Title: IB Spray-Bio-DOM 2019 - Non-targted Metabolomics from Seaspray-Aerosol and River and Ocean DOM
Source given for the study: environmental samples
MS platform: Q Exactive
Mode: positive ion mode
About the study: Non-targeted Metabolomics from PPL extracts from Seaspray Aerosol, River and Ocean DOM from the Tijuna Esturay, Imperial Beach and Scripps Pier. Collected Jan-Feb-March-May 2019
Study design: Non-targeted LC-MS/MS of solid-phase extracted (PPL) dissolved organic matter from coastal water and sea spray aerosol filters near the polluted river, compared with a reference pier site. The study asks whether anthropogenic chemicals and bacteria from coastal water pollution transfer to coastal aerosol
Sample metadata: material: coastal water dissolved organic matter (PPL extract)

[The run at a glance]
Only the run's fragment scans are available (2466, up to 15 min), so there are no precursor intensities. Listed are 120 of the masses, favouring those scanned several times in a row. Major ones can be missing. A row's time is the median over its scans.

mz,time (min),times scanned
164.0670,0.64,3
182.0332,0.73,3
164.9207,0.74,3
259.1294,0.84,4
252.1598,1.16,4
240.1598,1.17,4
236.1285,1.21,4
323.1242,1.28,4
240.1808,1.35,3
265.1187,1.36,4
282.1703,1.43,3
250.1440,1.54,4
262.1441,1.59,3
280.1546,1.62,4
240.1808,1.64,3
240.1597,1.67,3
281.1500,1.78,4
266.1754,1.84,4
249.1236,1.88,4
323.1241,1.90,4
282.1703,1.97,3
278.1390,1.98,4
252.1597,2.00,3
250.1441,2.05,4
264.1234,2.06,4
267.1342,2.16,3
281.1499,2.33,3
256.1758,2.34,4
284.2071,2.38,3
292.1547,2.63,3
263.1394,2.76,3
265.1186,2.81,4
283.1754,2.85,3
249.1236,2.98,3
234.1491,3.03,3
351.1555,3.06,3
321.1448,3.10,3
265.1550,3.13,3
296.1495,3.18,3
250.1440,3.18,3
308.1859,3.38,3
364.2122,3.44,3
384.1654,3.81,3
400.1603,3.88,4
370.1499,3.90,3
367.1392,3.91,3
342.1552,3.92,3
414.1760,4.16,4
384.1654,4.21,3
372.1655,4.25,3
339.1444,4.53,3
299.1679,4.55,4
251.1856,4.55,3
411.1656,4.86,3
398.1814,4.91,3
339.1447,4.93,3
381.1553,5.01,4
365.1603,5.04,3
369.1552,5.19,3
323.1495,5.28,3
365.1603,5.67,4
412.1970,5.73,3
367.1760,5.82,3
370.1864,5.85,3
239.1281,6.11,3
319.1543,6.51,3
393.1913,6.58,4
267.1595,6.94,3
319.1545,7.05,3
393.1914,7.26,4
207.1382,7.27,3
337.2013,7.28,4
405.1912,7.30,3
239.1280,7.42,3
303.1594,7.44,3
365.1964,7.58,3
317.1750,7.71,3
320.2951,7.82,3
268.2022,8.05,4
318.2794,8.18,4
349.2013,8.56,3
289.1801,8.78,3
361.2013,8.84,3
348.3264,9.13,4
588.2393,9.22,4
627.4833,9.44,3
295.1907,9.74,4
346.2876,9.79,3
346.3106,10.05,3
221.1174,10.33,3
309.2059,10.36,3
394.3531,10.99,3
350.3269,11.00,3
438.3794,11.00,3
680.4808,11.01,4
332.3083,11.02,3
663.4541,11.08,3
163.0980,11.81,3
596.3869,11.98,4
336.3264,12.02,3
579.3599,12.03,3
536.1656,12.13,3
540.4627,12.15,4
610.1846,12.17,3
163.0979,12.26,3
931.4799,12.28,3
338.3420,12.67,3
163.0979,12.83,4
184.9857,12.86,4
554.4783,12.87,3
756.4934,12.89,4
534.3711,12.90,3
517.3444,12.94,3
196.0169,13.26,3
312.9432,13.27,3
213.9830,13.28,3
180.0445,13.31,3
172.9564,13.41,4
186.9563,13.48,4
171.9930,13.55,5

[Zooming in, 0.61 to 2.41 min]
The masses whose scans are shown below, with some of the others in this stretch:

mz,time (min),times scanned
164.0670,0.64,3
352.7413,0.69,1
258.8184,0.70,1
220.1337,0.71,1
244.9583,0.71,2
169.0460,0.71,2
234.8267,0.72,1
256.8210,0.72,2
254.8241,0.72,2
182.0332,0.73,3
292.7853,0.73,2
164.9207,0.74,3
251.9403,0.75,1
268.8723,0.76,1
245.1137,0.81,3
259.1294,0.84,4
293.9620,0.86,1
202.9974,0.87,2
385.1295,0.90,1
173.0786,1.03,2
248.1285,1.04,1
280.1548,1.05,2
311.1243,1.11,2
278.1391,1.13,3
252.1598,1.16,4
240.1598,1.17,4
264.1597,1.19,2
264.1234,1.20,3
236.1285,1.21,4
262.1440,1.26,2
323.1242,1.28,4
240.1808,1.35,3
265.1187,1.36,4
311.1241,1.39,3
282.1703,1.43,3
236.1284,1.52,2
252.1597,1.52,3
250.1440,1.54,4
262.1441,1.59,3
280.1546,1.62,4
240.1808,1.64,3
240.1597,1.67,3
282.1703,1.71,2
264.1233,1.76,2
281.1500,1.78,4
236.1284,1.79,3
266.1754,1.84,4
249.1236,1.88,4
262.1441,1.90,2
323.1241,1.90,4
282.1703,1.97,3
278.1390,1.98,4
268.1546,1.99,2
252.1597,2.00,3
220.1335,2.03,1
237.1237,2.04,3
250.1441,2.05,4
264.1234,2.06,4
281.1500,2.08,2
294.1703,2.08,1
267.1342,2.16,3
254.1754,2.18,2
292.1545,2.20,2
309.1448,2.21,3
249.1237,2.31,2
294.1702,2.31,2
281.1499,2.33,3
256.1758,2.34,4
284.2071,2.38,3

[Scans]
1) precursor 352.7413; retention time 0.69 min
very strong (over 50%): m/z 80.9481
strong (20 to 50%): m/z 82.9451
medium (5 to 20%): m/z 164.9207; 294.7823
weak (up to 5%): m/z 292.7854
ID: Likely inorganic or metal-containing ion. Confidence 0.80.

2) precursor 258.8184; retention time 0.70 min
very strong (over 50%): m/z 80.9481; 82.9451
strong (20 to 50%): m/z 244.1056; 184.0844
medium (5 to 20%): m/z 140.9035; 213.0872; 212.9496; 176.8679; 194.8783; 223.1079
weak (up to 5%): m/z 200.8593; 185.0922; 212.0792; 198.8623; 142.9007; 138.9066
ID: Likely inorganic or metal-containing ion. A better scan would help confirm this. Confidence 0.78.

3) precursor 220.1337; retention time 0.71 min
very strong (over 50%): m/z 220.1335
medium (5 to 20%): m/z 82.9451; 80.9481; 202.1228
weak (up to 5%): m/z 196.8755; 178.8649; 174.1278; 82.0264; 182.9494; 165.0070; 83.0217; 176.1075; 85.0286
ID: Ion formula C13H18NO2+; adduct and structure open. A better scan would help confirm this.

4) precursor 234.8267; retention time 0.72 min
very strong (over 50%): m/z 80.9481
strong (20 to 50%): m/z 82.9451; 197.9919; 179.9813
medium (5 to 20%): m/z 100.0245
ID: Likely inorganic or metal-containing ion. A better scan would help confirm this. Confidence 0.78.

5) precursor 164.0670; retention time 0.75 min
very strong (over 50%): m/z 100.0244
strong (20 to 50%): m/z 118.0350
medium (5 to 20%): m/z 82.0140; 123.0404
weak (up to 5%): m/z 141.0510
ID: Reads as magnesium adduct ion (MgC6H10N3O+). Confidence 0.56.

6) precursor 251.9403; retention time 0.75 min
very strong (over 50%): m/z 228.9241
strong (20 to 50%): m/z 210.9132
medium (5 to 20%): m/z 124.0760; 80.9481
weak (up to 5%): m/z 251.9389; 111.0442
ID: Likely inorganic or metal-containing ion. Confidence 0.80.

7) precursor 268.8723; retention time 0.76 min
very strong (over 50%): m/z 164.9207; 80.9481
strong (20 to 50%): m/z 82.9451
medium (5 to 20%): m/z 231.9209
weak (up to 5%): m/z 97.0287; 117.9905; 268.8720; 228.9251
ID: Likely inorganic or metal-containing ion. Confidence 0.80.

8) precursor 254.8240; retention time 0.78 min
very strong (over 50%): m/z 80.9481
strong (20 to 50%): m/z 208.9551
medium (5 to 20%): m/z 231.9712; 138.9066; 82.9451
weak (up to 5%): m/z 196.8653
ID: Likely inorganic or metal-containing ion. Confidence 0.80.

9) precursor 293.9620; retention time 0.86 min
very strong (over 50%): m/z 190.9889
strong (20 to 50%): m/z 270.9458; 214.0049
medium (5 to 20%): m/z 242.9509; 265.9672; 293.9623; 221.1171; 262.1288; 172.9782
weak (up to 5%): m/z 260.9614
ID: Likely inorganic or metal-containing ion. Confidence 0.80.

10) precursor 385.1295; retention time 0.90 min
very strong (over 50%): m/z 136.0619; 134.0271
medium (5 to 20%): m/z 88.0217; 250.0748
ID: Neutral formula C14H20N6O5S ([M+H]+); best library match S-adenosylhomocysteine, SMILES Nc1ncnc2c1ncn2C1OC(CSCCC(N)C(=O)O)C(O)C1O. Belongs to Nucleosides, nucleotides, and analogues > 5-deoxyribonucleosides.
Assigned peaks:
250.0748 C9H16NO5S+ (*C1OC(CSCCC(N)C(=O)O)C(O)C1O)
136.0619 C5H6N5+ protonated adenine
134.0271 C4H8NO2S+ (*SCCC(N)C(=O)O)
88.0217 C3H6NS+

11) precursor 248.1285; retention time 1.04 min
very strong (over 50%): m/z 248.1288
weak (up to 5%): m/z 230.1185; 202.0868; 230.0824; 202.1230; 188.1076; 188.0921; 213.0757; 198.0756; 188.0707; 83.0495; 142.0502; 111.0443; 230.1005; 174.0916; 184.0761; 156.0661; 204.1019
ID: Ion formula C14H18NO3+; adduct and structure open. Confidence 0.98.
Assigned peaks:
248.1288 C14H18NO3+ (precursor)
230.1185 C14H16NO2+ loss of H2O
204.1019 C12H14NO2+ loss of C2H4O
202.1230 C13H16NO+ loss of CH2O2
202.0868 C12H12NO2+ loss of C2H6O
188.1076 C12H14NO+ loss of C2H4O2
188.0707 C11H10NO2+ loss of C3H8O
184.0761 C12H10NO+
174.0916 C11H12NO+ loss of C3H6O2
156.0661 C7H10NO3+ loss of C7H8
142.0502 C6H8NO3+
111.0443 C6H7O2+
83.0495 C5H7O+

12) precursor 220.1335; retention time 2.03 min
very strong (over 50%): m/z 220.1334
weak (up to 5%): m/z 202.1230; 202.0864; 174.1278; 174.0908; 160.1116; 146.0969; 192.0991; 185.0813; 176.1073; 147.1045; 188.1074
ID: Ion formula C13H18NO2+; adduct and structure open. Confidence 1.00.
Assigned peaks:
220.1334 C13H18NO2+ (precursor)
202.1230 C13H16NO+ loss of H2O
188.1074 C12H14NO+ loss of CH4O
176.1073 C11H14NO+ loss of C2H4O
174.1278 C12H16N+ loss of CH2O2
174.0908 C11H12NO+ loss of C2H6O
160.1116 C11H14N+ loss of C2H4O2
147.1045 C10H13N+•
146.0969 C10H12N+ loss of C3H6O2

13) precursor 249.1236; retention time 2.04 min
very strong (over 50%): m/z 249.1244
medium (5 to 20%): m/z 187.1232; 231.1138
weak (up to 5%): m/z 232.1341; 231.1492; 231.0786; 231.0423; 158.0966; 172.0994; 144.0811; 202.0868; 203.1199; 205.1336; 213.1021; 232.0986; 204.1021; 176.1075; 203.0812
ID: Ion C13H17N2O3+, likely [M+H]+ of C13H16N2O3; structure open. Confidence 0.88.
Assigned peaks:
249.1244 C13H17N2O3+ (precursor)
231.1138 C13H15N2O2+ loss of H2O
213.1021 C13H13N2O+ loss of 2 H2O
205.1336 C12H17N2O+ loss of CO2
204.1021 C12H14NO2+ loss of CH3NO
203.0812 C11H11N2O2+ loss of C2H6O
202.0868 C12H12NO2+ loss of CH5NO
187.1232 C12H15N2+ loss of CH2O3
176.1075 C11H14NO+ loss of C2H3NO2
172.0994 C11H12N2+•
158.0966 C11H12N+ loss of C2H5NO3
144.0811 C10H10N+

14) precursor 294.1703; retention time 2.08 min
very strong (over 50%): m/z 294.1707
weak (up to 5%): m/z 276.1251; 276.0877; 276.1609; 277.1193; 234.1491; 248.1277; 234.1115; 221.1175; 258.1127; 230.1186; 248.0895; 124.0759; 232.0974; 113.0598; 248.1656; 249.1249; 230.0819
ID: Tentative composition C16H24NO4+. Confidence 0.66.
Assigned peaks:
294.1707 C16H24NO4+ (precursor)
248.1656 C15H22NO2+ loss of CH2O2
248.1277 C14H18NO3+ loss of C2H6O
234.1491 C14H20NO2+ loss of C2H4O2
232.0974 C13H14NO3+
230.1186 C14H16NO2+
221.1175 C13H17O3+ loss of C3H7NO
124.0759 C7H10NO+
113.0598 C6H9O2+

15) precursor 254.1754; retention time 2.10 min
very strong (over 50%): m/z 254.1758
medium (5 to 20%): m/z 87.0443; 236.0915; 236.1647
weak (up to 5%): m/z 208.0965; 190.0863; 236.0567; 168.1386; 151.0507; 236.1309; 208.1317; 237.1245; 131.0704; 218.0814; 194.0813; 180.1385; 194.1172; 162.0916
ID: Tentative composition C14H24NO3+.

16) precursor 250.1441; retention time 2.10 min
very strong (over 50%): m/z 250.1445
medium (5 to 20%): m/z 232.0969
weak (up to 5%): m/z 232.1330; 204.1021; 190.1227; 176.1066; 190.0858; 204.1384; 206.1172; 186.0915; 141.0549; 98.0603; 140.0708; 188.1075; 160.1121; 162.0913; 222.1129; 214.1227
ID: Ion formula C14H20NO3+; adduct and structure open. Confidence 1.00.
Assigned peaks:
250.1445 C14H20NO3+ (precursor)
232.1330 C14H18NO2+ loss of H2O
222.1129 C12H16NO3+ loss of C2H4
214.1227 C14H16NO+ loss of 2 H2O
206.1172 C12H16NO2+ loss of C2H4O
204.1384 C13H18NO+ loss of CH2O2
204.1021 C12H14NO2+ loss of C2H6O
190.1227 C12H16NO+ loss of C2H4O2
190.0858 C11H12NO2+ loss of C3H8O
188.1075 C12H14NO+ loss of C2H6O2
186.0915 C12H12NO+
176.1066 C11H14NO+ loss of C3H6O2
162.0913 C10H12NO+ loss of C4H8O2
160.1121 C11H14N+ loss of C3H6O3
141.0549 C7H9O3+
140.0708 C7H10NO2+
98.0603 C5H8NO+

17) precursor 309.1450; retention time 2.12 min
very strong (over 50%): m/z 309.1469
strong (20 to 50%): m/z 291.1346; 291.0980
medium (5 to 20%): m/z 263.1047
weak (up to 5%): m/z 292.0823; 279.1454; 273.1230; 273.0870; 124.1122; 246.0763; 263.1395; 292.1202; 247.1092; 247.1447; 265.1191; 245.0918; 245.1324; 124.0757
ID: Mass differences fit H2O to 291.1346, 2 H2O to 273.1230, CH2O2 to 263.1395. By mass alone: 124.1122 C8H14N+, 124.0757 C7H10NO+. Formula: undetermined. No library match.

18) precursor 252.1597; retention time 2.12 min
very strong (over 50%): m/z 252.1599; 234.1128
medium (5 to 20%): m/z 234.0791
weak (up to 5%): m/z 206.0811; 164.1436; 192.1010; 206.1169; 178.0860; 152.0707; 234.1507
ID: Tentative composition C14H22NO3+.

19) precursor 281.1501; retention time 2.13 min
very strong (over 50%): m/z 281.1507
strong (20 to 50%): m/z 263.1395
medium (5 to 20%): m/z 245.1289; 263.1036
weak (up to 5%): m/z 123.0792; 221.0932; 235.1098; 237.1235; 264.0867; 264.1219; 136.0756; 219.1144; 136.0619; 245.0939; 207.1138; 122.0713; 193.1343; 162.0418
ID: Ion formula C14H21N2O4+; adduct and structure open. A better scan would help confirm this. Confidence 0.93.
Assigned peaks:
281.1507 C14H21N2O4+ (precursor)
263.1395 C14H19N2O3+ loss of H2O
245.1289 C14H17N2O2+ loss of 2 H2O
237.1235 C12H17N2O3+ loss of C2H4O
221.0932 C11H13N2O3+ loss of C3H8O
207.1138 C11H15N2O2+ loss of C3H6O2
193.1343 C11H17N2O+ loss of C3H4O3
136.0756 C8H10NO+

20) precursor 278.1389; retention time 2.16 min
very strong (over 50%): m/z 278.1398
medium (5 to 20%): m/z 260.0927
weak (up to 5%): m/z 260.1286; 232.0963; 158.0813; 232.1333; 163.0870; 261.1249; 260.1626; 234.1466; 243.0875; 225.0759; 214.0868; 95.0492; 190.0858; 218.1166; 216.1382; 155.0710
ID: Tentative composition C15H20NO4+. Confidence 0.86.
Assigned peaks:
278.1398 C15H20NO4+ (precursor)
260.1286 C15H18NO3+ loss of H2O
232.1333 C14H18NO2+ loss of CH2O2
232.0963 C13H14NO3+ loss of C2H6O
216.1382 C14H18NO+ loss of CH2O3
214.0868 C13H12NO2+
190.0858 C11H12NO2+ loss of C4H8O2
158.0813 C7H12NO3+
155.0710 C8H11O3+
95.0492 C6H7O+

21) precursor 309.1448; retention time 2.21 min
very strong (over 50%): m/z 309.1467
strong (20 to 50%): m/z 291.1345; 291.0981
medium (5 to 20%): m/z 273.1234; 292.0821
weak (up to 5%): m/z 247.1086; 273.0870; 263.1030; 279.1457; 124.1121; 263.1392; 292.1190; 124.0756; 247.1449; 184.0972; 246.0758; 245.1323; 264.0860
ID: Mass differences fit H2O to 291.1345, 2 H2O to 273.1234, CH2O2 to 263.1392, C2H6O to 263.1030. By mass alone: 124.1121 C8H14N+, 124.0756 C7H10NO+. Formula: undetermined. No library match.

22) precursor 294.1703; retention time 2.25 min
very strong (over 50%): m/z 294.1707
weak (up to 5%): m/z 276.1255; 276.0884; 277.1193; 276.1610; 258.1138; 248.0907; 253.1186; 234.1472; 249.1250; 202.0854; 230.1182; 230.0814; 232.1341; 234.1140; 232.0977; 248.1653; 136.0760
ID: Tentative composition C16H24NO4+.

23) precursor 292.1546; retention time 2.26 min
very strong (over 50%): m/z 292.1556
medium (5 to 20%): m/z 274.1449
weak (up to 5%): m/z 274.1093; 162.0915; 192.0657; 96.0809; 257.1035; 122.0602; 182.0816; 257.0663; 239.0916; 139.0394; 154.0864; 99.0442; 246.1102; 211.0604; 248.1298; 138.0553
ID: Ion C16H22NO4+, likely [M+H]+ of C16H21NO4; structure open. Confidence 0.75.
Assigned peaks:
292.1556 C16H22NO4+ (precursor)
274.1449 C16H20NO3+ loss of H2O
192.0657 C10H10NO3+
182.0816 C9H12NO3+
162.0915 C10H12NO+
154.0864 C8H12NO2+
139.0394 C7H7O3+
138.0553 C7H8NO2+
122.0602 C7H8NO+
99.0442 C5H7O2+
96.0809 C6H10N+
Structure candidates for C16H21NO4 [M+H]+, most likely first:
COc1ccc(NC(=O)CC2(CC(=O)O)CCCC2)cc1 (19%)
CN1CC(C)(C)Oc2ccc(C(=O)CCCC(=O)O)cc21 (4%)
none of these (77%)

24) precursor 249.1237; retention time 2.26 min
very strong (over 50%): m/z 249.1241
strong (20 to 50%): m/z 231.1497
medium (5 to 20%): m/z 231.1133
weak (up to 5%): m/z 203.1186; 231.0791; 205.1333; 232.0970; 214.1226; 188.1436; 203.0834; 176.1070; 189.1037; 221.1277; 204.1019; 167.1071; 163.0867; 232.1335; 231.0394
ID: Ion formula C13H17N2O3+; adduct and structure open.

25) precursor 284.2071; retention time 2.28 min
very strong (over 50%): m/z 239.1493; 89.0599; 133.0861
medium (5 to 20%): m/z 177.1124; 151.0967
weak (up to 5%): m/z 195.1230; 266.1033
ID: [M+NH4]+ of C12H26O6; best candidate, uncertain: 3,6,9,12,15-Pentaoxaheptadecan-1-ol, CCOCCOCCOCCOCCOCCO. Confidence 0.54. Class: Organooxygen compounds.
Assigned peaks:
239.1493 C10H23O6+ loss of C2H7N
195.1230 C8H19O5+ loss of C4H11NO
151.0967 C6H15O4+
133.0861 C6H13O3+
89.0599 C4H9O2+
Structure candidates for C12H26O6 [M+NH4]+, most likely first:
3,6,9,12,15-Pentaoxaheptadecan-1-ol, CCOCCOCCOCCOCCOCCO (54%)
none of these (46%)

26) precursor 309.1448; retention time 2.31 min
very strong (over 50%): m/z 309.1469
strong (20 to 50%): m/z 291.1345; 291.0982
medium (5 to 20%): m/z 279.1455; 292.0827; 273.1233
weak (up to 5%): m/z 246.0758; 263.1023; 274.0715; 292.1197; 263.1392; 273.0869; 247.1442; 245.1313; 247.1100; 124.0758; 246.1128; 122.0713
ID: Mass differences fit H2O to 291.1345, 2 H2O to 273.1233, CH2O2 to 263.1392, C2H6O to 263.1023. By mass alone: 124.0758 C7H10NO+, 122.0713 C6H8N3+. Formula: undetermined. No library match.

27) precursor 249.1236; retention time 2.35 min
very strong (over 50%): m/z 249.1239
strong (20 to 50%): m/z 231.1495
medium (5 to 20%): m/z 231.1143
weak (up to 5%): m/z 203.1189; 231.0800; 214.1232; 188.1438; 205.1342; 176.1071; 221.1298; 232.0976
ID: Ion formula C13H17N2O3+; adduct and structure open. A better scan would help confirm this.

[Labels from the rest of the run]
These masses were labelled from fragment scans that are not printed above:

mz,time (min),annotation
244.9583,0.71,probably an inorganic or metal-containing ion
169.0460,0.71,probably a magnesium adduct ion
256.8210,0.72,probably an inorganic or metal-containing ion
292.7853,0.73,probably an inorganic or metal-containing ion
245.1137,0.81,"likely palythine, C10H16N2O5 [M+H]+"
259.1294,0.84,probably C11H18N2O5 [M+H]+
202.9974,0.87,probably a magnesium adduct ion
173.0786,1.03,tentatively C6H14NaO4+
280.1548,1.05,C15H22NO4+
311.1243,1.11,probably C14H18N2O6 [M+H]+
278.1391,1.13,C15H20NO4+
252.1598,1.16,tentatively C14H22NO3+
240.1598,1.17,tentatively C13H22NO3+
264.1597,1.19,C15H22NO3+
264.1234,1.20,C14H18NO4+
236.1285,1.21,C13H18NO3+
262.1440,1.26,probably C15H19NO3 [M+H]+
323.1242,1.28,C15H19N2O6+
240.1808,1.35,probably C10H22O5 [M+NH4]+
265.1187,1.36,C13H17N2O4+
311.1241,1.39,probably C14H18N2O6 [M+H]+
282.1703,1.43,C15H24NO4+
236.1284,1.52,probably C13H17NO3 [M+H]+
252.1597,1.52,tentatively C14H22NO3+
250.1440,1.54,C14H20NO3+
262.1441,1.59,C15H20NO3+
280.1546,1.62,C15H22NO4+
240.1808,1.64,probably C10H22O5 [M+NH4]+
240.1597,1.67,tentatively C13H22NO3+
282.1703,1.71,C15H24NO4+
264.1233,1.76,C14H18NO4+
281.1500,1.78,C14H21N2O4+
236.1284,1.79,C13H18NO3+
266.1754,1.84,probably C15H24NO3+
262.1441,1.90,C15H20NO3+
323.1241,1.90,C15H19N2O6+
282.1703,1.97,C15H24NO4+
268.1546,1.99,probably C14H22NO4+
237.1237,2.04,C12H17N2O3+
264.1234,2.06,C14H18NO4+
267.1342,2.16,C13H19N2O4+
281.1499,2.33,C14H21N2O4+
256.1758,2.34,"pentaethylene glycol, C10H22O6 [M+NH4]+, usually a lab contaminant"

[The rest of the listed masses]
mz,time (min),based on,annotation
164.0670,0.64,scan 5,probably a magnesium adduct ion
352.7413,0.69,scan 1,probably an inorganic or metal-containing ion
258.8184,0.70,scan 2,probably an inorganic or metal-containing ion
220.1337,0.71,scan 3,probably C13H18NO2+
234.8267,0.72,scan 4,probably an inorganic or metal-containing ion
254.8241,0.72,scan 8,probably an inorganic or metal-containing ion
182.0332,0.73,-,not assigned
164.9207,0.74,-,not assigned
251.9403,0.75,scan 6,probably an inorganic or metal-containing ion
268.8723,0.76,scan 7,probably an inorganic or metal-containing ion
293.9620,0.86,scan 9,probably an inorganic or metal-containing ion
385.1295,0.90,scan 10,"putatively S-adenosylhomocysteine, C14H20N6O5S [M+H]+"
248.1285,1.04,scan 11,C14H18NO3+
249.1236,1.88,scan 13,probably C13H16N2O3 [M+H]+
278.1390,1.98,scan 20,tentatively C15H20NO4+
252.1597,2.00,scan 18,tentatively C14H22NO3+
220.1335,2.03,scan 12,C13H18NO2+
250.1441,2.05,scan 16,C14H20NO3+
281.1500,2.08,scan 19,probably C14H21N2O4+
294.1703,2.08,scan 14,tentatively C16H24NO4+
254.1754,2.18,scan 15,tentatively C14H24NO3+
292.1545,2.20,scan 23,probably C16H21NO4 [M+H]+
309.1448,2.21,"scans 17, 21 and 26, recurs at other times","not assigned (perhaps background, or a peak's tail)"
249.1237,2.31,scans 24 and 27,probably C13H17N2O3+
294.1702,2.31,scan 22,tentatively C16H24NO4+
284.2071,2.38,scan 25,"tentatively 3,6,9,12,15-Pentaoxaheptadecan-1-ol, C12H26O6 [M+NH4]+, usually a lab contaminant"